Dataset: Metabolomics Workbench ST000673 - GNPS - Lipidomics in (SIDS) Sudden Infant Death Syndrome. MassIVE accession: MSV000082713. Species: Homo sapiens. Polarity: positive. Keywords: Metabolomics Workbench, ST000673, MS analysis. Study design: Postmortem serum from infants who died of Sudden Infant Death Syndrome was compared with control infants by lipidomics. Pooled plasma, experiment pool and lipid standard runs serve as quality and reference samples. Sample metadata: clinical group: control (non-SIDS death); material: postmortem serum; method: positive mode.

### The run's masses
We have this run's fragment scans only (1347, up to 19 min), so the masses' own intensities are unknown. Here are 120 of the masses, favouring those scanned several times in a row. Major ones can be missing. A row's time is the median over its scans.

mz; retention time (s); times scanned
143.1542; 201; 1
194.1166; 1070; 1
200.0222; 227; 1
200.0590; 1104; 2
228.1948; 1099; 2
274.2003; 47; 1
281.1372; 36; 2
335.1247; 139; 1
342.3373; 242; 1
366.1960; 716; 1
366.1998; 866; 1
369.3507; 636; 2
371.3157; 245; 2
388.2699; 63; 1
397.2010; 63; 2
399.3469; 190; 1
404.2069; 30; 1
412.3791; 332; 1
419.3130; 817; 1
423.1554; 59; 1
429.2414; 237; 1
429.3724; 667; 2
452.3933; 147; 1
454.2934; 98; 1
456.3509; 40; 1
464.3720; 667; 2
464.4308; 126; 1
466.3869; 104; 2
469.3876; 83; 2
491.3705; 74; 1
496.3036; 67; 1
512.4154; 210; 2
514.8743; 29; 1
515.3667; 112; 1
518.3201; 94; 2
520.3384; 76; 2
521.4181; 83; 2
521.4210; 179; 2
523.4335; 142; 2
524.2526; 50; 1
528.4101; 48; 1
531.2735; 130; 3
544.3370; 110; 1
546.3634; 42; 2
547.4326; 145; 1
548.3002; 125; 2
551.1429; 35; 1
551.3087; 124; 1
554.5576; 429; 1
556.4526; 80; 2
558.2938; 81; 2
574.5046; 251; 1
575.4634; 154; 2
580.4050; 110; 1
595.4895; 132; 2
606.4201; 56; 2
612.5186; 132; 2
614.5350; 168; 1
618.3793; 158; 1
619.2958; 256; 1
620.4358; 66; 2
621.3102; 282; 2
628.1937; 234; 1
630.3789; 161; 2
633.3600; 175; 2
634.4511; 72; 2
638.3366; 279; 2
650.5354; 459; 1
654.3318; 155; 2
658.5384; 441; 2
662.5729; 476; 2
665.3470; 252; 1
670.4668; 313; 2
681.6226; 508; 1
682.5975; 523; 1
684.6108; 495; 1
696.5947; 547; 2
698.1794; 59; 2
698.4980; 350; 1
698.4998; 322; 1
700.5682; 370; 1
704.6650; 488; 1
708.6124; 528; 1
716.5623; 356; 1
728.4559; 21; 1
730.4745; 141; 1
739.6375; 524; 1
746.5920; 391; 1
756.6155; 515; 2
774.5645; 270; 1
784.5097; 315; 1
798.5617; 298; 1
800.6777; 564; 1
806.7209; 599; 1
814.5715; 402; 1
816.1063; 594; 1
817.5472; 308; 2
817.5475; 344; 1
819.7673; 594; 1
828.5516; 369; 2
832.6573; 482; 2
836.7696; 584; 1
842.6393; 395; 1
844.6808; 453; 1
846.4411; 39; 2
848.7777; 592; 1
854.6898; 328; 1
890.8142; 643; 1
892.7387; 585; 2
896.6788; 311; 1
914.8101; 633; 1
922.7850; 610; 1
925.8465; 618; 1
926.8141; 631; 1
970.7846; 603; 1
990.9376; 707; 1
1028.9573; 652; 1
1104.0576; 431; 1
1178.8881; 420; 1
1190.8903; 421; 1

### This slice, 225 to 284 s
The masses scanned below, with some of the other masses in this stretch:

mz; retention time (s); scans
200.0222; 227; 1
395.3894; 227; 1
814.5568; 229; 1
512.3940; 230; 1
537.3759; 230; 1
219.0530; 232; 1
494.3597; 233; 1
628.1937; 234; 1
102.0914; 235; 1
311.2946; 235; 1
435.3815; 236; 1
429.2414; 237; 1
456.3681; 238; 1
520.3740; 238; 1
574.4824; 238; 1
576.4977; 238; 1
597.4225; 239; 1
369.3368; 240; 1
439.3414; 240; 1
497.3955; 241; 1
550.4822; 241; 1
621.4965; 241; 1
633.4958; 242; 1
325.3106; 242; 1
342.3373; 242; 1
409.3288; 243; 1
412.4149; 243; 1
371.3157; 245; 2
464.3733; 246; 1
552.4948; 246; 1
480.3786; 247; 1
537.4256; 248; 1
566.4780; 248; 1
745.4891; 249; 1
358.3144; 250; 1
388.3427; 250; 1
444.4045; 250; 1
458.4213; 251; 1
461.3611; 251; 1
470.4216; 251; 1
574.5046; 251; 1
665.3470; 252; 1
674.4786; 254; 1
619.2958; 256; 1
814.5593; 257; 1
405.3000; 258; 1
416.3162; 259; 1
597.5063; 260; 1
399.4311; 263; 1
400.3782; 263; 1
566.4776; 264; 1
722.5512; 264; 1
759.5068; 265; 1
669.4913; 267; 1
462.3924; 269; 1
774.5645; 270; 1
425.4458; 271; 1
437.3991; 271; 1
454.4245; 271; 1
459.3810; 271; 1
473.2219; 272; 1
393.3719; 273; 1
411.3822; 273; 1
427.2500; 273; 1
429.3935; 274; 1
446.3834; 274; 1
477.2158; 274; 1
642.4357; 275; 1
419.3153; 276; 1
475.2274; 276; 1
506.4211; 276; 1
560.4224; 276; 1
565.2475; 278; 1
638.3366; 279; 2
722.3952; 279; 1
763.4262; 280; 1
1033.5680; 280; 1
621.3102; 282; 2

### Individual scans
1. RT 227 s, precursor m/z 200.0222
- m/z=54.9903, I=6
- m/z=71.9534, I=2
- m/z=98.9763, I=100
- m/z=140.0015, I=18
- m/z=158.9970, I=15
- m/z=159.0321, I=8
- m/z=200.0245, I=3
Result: Reads as calcium adduct ion (CaC6H10NO4+). Confidence 0.80.

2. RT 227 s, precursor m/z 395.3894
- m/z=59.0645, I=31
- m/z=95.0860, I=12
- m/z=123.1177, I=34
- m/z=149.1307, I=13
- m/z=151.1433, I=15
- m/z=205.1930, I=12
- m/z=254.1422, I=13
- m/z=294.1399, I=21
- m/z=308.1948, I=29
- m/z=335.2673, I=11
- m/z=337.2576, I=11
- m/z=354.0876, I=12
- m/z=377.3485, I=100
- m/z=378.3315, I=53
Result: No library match. Formula: undetermined. Small ions: 123.1177 C9H15+, 95.0860 C7H11+.

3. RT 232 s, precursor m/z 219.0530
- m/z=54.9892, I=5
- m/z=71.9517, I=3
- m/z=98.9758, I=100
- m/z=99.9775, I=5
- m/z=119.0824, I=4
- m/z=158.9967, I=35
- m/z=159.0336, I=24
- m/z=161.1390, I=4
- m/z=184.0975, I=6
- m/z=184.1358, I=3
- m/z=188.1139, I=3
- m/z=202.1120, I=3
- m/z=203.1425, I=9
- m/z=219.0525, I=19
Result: Reads as metal adduct ion. Confidence 0.60.

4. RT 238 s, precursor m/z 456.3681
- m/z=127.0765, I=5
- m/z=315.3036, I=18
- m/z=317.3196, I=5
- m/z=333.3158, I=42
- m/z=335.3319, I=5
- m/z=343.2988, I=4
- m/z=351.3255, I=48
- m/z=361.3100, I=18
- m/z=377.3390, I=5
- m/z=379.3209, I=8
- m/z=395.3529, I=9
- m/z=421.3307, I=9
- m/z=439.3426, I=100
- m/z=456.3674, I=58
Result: Ion C26H50NO5+, likely [M+NH4]+ of C26H46O5; structure open. Confidence 0.99.
Peaks:
  456.3674 C26H50NO5+ (precursor)
  439.3426 C26H47O5+
  421.3307 C26H45O4+
  395.3529 C25H47O3+
  379.3209 C24H43O3+
  361.3100 C24H41O2+
  351.3255 C23H43O2+
  335.3319 C23H43O+
  333.3158 C23H41O+
  317.3196 C23H41+
  315.3036 C23H39+
  127.0765 C7H11O2+
Possible structures for C26H46O5 [M+NH4]+ (probability):
  CCCCCCCCCCCCCCCCCC=C1CC(CO)(COC(C)=O)OC1=O 0.46
  none of these 0.54

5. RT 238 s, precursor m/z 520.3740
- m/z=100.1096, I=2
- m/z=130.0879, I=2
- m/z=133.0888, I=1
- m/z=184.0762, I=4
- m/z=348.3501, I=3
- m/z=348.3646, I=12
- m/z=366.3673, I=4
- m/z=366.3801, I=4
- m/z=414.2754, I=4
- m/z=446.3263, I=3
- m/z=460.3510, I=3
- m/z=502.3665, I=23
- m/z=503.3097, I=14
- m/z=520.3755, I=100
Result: Likely the lipid LPC O-19:2 (C27H54NO6P, [M+H]+). This scan alone may not settle the call. Confidence 0.72.
Peaks:
  520.3755 C27H55NO6P+ (precursor)
  502.3665 C27H53NO5P+
  348.3646 C24H46N+
  184.0762 C12H10NO+

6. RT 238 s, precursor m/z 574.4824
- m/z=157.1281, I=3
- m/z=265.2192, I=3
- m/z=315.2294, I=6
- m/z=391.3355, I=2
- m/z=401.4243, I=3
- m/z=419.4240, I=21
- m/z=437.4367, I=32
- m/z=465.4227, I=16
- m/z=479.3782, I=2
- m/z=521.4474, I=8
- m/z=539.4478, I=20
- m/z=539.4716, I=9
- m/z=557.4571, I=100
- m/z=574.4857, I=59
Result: Ion formula C36H64NO4+; adduct and structure open. This scan alone may not settle the call. Confidence 0.90.
Peaks:
  574.4857 C36H64NO4+ (precursor)
  557.4571 C36H61O4+
  539.4478 C36H59O3+
  437.4367 C29H57O2+
  419.4240 C29H55O+
Possible structures for C36H60O4 [M+NH4]+ (probability):
  CCC=CCC=CCC=CCCCCCCCC(=O)OOC(=O)CCCCCCCC=CCC=CCCCCC 0.06
  CCC=CCC=CCC=CCCCCCCCC(=O)OC(CCCCCCC=CCC=CCCCCC)C(=O)O 0.04
  C=CCCCCC1C=CC(CCCCCCCC(=O)O)C(C=CCCCCCCCC(=O)O)C1CCCCC=C 0.03
  none of these 0.87

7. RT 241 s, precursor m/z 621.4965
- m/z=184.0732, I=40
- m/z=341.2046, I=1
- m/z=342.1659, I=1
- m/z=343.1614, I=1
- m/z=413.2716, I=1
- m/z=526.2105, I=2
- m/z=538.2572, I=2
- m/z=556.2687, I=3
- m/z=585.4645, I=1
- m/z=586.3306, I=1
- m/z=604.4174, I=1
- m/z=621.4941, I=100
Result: Level 3: SM 28:0;O2 | C33H69N2O6P | [M+H]+.
Peaks:
  621.4941 C33H70N2O6P+ (precursor)
  184.0732 C5H15NO4P+

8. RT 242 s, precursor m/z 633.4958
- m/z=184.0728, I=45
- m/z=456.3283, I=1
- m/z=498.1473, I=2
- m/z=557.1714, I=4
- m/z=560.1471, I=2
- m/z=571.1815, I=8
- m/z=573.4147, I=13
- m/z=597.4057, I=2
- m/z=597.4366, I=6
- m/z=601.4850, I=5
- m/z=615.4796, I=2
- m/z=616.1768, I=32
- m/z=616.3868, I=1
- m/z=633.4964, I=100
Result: Level 3: SM 29:1;O2 | C34H69N2O6P | [M+H]+.
Peaks:
  633.4964 C34H70N2O6P+ (precursor)
  184.0728 C5H15NO4P+

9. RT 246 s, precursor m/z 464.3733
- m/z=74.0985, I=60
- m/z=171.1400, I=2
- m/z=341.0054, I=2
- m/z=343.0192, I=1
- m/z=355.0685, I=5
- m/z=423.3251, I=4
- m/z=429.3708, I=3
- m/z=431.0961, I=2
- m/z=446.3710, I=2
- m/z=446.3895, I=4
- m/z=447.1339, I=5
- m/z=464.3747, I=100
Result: Ion formula probably C28H50NO4+. This scan alone may not settle the call.

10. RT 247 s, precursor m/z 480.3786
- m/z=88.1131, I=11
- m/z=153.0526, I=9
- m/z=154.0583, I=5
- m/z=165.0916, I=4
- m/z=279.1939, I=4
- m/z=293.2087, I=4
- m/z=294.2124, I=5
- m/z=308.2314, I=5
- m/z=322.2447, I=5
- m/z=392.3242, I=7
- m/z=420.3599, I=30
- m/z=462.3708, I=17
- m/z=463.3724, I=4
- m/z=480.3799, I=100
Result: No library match. Formula: undetermined. Mass differences fit H2O to 462.3708, C2H4O2 to 420.3599. Small ions: 88.1131 C5H14N+.

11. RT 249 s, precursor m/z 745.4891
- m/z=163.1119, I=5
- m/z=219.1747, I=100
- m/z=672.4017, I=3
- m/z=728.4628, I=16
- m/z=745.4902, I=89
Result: [M+NH4]+ of C44H61N3O6; best candidate, uncertain: CC(C)(C)c1cc(Cn2c(=O)n(Cc3cc(C(C)(C)C)c(O)c(C(C)(C)C)c3)c(=O)n(Cc3cc(C(C)(C)C)c(O)c(C(C)(C)C)c3)c2=O)ccc1O. Confidence 0.67.
Peaks:
  745.4902 C44H65N4O6+ (precursor)
  728.4628 C44H62N3O6+
  219.1747 C15H23O+
  163.1119 C11H15O+
Possible structures for C44H61N3O6 [M+NH4]+ (probability):
  CC(C)(C)c1cc(Cn2c(=O)n(Cc3cc(C(C)(C)C)c(O)c(C(C)(C)C)c3)c(=O)n(Cc3cc(C(C)(C)C)c(O)c(C(C)(C)C)c3)c2=O)ccc1O 0.67
  none of these 0.33

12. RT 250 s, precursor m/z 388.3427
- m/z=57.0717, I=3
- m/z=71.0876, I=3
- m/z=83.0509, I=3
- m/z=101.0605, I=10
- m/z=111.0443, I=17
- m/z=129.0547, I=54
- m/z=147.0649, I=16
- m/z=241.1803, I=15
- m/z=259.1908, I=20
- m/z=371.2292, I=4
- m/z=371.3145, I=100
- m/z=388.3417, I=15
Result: Ion formula C22H46NO4+; adduct and structure open. Confidence 1.00. Likely class: Fatty Acyls.
Peaks:
  388.3417 C22H46NO4+ (precursor)
  371.3145 C22H43O4+
  259.1908 C14H27O4+
  147.0649 C6H11O4+
  129.0547 C6H9O3+
  111.0443 C6H7O2+
  101.0605 C5H9O2+

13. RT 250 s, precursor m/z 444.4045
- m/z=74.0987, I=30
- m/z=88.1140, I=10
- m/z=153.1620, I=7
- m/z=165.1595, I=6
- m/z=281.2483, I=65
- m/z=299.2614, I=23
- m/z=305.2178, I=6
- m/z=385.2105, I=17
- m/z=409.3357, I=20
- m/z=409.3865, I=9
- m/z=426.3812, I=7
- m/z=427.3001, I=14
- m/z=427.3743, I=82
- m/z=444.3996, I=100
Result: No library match. Formula: undetermined.

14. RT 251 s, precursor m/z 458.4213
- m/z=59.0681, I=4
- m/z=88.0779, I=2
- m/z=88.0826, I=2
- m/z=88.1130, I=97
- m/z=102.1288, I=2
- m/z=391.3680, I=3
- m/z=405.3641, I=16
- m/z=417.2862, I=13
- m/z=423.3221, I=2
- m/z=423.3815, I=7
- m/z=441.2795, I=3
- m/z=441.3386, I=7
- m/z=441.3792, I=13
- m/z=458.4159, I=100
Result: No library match. Tentative formulas, best first: C27H56NO4+ 0.55. Under C27H56NO4+: assigned product ions: 423.3815 C27H51O3+, 88.1130 C5H14N+.

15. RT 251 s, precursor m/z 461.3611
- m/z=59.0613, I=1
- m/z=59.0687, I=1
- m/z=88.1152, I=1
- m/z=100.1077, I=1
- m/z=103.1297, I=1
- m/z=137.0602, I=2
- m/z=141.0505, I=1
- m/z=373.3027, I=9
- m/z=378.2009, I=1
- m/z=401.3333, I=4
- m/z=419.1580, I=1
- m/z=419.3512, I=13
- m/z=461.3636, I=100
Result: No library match. Formula: undetermined. Mass differences fit C2H2O to 419.3512. Small ions: 59.0613 C2H7N2+.

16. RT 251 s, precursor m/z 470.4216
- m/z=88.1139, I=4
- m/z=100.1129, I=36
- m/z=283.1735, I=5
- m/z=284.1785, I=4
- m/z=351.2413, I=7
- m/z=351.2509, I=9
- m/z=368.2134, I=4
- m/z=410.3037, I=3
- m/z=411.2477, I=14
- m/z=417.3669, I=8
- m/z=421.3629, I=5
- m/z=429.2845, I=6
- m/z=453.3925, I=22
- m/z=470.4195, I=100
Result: Ion formula probably C28H56NO4+.

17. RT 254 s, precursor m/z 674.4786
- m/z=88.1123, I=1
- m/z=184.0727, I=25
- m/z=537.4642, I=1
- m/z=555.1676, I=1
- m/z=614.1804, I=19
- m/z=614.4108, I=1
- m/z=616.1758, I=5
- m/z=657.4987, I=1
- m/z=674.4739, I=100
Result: PC 28:2, C36H68NO8P, [M+H]+; phosphatidylcholine by its class-specific fragments. Sum composition; the individual chains are not resolved.
Peaks:
  674.4739 C36H69NO8P+ (precursor)
  184.0727 C5H15NO4P+

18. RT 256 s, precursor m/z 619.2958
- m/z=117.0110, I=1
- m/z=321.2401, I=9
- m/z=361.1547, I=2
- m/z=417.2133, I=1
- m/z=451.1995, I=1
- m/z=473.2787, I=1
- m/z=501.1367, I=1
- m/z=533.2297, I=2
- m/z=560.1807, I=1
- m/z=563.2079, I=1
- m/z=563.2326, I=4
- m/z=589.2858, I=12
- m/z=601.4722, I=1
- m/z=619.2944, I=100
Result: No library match. Formula: undetermined. Mass differences fit CH2O to 589.2858, C4H8 to 563.2326.

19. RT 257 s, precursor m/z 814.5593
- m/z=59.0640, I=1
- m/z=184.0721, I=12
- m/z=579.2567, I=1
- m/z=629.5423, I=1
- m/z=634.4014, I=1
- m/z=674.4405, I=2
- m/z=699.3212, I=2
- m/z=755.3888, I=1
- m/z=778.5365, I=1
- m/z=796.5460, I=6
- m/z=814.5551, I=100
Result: Ion formula probably C44H81NO10P+. Confidence 0.83.
Peaks:
  814.5551 C44H81NO10P+ (precursor)
  796.5460 C44H79NO9P+
  778.5365 C44H77NO8P+
  674.4405 C35H65NO9P+

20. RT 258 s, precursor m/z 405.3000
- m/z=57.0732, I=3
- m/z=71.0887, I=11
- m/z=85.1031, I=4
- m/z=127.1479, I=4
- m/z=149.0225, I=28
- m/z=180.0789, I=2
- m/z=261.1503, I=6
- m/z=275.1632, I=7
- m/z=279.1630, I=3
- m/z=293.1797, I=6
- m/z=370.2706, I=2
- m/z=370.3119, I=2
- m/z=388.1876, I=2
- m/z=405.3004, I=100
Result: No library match. Formula: undetermined. Small ions: 127.1479 C9H19+.

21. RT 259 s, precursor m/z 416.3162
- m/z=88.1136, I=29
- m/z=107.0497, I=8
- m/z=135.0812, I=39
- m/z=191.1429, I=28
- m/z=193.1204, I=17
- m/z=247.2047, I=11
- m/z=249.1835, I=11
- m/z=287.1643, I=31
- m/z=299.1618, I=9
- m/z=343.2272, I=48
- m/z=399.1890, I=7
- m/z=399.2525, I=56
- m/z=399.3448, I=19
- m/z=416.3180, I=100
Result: Ion C26H42NO3+, likely [M+NH4]+ of C26H38O3; structure open. This scan alone may not settle the call. Confidence 0.75.
Peaks:
  416.3180 C26H42NO3+ (precursor)
  343.2272 C22H31O3+
  287.1643 C18H23O3+
  249.1835 C16H25O2+
  247.2047 C17H27O+
  191.1429 C13H19O+
  135.0812 C9H11O+
  107.0497 C7H7O+

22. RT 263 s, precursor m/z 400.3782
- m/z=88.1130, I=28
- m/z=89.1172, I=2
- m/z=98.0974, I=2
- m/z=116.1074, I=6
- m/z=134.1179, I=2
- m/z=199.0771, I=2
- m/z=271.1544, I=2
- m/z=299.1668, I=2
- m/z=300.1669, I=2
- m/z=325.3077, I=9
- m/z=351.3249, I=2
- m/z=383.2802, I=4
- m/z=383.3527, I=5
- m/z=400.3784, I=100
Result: Ion C24H50NO3+, likely [M+H]+ of C24H49NO3; structure open. Confidence 0.94. Likely class: Fatty Acyls.
Peaks:
  400.3784 C24H50NO3+ (precursor)
  383.3527 C24H47O3+
  351.3249 C23H43O2+
  134.1179 C6H16NO2+
  116.1074 C6H14NO+
  98.0974 C6H12N+
  88.1130 C5H14N+
Possible structures for C24H49NO3 [M+H]+ (probability):
  N,N-bis(3-hydroxypropyl)octadecanamide, CCCCCCCCCCCCCCCCCC(=O)N(CCCO)CCCO 0.10
  N,N-bis(2-hydroxypropyl)octadecanamide, CCCCCCCCCCCCCCCCCC(=O)N(CC(C)O)CC(C)O 0.04
  none of these 0.86

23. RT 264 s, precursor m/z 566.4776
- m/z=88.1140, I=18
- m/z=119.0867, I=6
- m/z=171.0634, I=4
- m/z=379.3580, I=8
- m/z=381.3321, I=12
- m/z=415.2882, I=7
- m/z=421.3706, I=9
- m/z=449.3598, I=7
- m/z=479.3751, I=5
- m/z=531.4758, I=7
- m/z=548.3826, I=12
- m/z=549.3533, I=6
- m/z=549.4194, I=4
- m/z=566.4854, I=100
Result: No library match. Formula: undetermined.

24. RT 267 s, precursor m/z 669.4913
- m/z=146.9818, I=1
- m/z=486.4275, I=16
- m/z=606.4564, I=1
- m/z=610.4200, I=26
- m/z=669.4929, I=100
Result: Tentatively the lipid SM 30:1;O2 (C35H71N2O6P, [M+Na]+). Confidence 0.54.
Peaks:
  669.4929 C35H71N2NaO6P+ (precursor)
  610.4200 C32H62NNaO6P+
  486.4275 C30H57NNaO2+

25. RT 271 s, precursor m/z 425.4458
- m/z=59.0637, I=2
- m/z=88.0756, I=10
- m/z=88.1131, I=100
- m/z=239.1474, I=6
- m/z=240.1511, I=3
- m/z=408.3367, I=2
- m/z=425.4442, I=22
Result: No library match. Tentative formulas, best first: C27H57N2O+ 0.59. The first would be C27H56N2O as [M+H]+. Under C27H57N2O+: fragments: 88.1131 C5H14N+, 88.0756 C4H10NO+.

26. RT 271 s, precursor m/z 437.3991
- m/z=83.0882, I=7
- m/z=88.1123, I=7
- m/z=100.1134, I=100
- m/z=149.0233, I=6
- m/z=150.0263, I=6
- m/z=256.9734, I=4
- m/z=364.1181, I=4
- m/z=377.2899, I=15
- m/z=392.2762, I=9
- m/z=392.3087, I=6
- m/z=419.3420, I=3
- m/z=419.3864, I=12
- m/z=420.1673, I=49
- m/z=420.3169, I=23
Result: Ion formula C28H53O3+; adduct and structure open. This ion alone may not settle the call. Much of the strong signal is not assigned to this ion.

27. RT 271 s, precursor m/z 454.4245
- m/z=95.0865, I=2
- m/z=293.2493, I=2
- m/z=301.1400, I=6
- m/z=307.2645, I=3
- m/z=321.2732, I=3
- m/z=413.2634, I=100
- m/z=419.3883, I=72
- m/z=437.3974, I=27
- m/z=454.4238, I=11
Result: Ion C28H56NO3+, likely [M+NH4]+ of C28H52O3; structure open.

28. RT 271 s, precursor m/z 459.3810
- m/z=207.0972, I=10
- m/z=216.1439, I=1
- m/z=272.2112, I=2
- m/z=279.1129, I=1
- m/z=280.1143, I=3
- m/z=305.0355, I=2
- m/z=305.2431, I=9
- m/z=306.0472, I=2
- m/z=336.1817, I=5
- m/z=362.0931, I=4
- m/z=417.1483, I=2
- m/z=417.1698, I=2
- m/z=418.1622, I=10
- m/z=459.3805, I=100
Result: Elutes with scan 27, and together they fit one molecule, C28H52O3, as [M+NH4]+ there and [M+Na]+ here. So this ion is probably C28H52NaO3+.

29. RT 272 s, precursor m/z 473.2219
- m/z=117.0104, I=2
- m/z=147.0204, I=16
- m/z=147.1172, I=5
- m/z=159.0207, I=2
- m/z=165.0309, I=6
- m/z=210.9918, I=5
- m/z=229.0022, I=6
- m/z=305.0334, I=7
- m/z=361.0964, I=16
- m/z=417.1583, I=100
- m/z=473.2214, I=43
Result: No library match. Tentative formulas, best first: C23H39O6P2+ 0.28. Mass differences fit C4H8 to 417.1583.

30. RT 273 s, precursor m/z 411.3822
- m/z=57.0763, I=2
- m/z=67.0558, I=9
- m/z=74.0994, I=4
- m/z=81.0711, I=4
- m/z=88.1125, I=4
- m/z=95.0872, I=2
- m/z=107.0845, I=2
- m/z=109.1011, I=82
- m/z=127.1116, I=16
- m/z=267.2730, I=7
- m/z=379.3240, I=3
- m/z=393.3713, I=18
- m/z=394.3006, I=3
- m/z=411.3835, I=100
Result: Ion formula C26H51O3+; adduct and structure open. This scan alone may not settle the call. Confidence 0.95.
Peaks:
  411.3835 C26H51O3+ (precursor)
  393.3713 C26H49O2+
  127.1116 C8H15O+
  109.1011 C8H13+

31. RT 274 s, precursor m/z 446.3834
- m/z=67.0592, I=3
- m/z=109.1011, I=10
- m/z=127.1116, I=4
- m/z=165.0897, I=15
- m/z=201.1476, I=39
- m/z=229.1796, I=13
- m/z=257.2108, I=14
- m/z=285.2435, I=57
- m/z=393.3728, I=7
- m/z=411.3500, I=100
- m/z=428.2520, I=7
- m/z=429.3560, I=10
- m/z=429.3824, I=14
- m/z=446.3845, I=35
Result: Ion formula C25H52NO5+; adduct and structure open. Confidence 0.99.
Peaks:
  446.3845 C25H52NO5+ (precursor)
  429.3560 C25H49O5+
  285.2435 C17H33O3+
  257.2108 C15H29O3+
  229.1796 C13H25O3+
  201.1476 C11H21O3+
  109.1011 C8H13+

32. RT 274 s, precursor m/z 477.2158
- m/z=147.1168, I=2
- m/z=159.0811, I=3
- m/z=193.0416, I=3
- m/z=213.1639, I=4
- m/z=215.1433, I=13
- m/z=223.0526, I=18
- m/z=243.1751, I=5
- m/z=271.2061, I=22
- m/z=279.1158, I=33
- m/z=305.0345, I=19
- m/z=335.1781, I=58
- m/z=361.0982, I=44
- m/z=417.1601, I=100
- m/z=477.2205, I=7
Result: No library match. Tentative formulas, best first: C29H34O4P+ 0.69. The first would be C29H33O4P as [M+H]+. Under C29H34O4P+: fragments: 417.1601 C26H26O3P+, 361.0982 C22H18O3P+, 305.0345 C18H10O3P+, 271.2061 C19H27O+, 243.1751 C17H23O+, 223.0526 C11H12O3P+, 215.1433 C15H19O+, 213.1639 C16H21+.

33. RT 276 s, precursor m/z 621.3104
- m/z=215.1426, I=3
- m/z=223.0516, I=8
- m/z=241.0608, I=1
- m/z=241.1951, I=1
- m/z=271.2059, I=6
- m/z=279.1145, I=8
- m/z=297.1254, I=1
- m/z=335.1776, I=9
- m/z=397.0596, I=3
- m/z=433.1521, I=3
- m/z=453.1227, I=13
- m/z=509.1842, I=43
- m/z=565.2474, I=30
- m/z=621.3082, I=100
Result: Ion C33H51O7P2+, likely [M+H]+ of C33H50O7P2; structure open. Confidence 0.94.
Peaks:
  621.3082 C33H51O7P2+ (precursor)
  565.2474 C29H43O7P2+
  509.1842 C25H35O7P2+
  453.1227 C21H27O7P2+
  433.1521 C19H31O7P2+
  397.0596 C17H19O7P2+
  279.1145 C15H20O3P+
  271.2059 C19H27O+
  223.0516 C11H12O3P+
  215.1426 C15H19O+

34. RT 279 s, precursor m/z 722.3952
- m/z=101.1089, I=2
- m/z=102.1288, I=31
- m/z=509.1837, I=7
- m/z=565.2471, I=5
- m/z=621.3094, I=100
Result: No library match. Tentative formulas, best first: C34H60NO15+ 0.32. Small ions: 102.1288 C6H16N+.

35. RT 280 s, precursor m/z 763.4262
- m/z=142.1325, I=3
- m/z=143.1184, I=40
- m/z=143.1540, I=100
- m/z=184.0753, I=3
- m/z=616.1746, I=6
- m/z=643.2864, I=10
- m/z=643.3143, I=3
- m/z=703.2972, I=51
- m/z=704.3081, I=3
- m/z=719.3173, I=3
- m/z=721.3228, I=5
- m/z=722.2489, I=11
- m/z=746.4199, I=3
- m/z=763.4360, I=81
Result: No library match. Formula: undetermined. Small ions: 143.1540 C8H19N2+, 143.1184 C7H15N2O+.

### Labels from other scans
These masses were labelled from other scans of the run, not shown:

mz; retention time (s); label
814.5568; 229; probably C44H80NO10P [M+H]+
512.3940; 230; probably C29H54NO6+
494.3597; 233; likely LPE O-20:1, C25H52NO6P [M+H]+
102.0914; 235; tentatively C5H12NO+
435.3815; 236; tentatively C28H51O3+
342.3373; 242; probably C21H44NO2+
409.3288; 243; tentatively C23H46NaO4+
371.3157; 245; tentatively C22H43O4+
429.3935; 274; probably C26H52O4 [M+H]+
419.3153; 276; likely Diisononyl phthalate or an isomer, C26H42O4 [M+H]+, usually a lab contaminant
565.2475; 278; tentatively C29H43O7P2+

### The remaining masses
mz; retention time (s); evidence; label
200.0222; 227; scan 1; probably a calcium adduct ion
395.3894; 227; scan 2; unknown
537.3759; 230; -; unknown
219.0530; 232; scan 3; probably a metal adduct ion
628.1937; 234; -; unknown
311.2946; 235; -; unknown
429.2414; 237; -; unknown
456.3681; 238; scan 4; probably C26H46O5 [M+NH4]+
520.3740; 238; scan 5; likely LPC O-19:2, C27H54NO6P [M+H]+
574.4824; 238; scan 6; probably C36H64NO4+
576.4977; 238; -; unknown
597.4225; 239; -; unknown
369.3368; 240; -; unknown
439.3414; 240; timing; probably [M+H]+ of the molecule that gives 456.3681 (C26H46O5)
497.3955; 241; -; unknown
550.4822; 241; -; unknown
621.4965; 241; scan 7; SM 28:0;O2, C33H69N2O6P [M+H]+
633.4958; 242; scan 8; SM 29:1;O2, C34H69N2O6P [M+H]+
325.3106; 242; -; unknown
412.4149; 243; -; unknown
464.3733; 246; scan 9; tentatively C28H50NO4+
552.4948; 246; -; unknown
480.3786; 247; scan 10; unknown
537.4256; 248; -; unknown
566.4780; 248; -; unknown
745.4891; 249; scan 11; tentatively CC(C)(C)c1cc(Cn2c(=O)n(Cc3cc(C(C)(C)C)c(O)c(C(C)(C)C)c3)c(=O)n(Cc3cc(C(C)(C)C)c(O)c(C(C)(C)C)c3)c2=O)ccc1O, C44H61N3O6 [M+NH4]+, usually a lab contaminant
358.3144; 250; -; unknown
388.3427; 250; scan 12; C22H46NO4+
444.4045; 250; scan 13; unknown
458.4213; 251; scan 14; unknown
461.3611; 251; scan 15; unknown
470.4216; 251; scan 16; tentatively C28H56NO4+
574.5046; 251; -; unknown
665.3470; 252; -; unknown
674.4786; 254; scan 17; PC 28:2, C36H68NO8P [M+H]+
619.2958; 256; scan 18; unknown
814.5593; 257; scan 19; tentatively C44H81NO10P+
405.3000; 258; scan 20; unknown
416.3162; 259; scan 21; probably C26H38O3 [M+NH4]+
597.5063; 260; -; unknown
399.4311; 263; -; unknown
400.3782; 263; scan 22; probably C24H49NO3 [M+H]+
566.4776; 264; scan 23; unknown
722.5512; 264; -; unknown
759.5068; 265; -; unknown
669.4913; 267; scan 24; tentatively SM 30:1;O2, C35H71N2O6P [M+Na]+
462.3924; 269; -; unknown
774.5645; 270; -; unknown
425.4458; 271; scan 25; unknown
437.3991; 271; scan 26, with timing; probably [M+H]+ of the molecule that gives 454.4245 (C28H52O3)
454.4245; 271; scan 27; probably C28H52O3 [M+NH4]+
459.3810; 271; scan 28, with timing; probably [M+Na]+ of the molecule that gives 454.4245 (C28H52O3)
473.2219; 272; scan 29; unknown
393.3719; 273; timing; probably [M+H-2H2O]+ of the molecule that gives 429.3935 (C26H52O4)
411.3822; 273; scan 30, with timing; probably [M+H-H2O]+ of the molecule that gives 429.3935 (C26H52O4)
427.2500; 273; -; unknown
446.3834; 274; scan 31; C25H52NO5+
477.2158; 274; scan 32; unknown
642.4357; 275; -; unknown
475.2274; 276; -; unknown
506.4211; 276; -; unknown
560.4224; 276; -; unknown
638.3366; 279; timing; probably [M+NH4]+ of the molecule that gives 621.3102 (C33H50O7P2)
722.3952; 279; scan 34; unknown
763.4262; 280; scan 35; unknown
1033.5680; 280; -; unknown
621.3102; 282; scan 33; probably C33H50O7P2 [M+H]+

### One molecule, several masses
- At 238 s, 2 masses probably come from one molecule, C26H46O5: 456.3681 [M+NH4]+ and 439.3414 [M+H]+.
- At 271 s, 3 masses probably come from one molecule, C28H52O3: 454.4245 [M+NH4]+, 437.3991 [M+H]+ and 459.3810 [M+Na]+.
- At 274 s, 3 masses probably come from one molecule, C26H52O4: 429.3935 [M+H]+, 411.3822 [M+H-H2O]+ and 393.3719 [M+H-2H2O]+.
- At 282 s, 2 masses probably come from one molecule, C33H50O7P2: 621.3102 [M+H]+ and 638.3366 [M+NH4]+.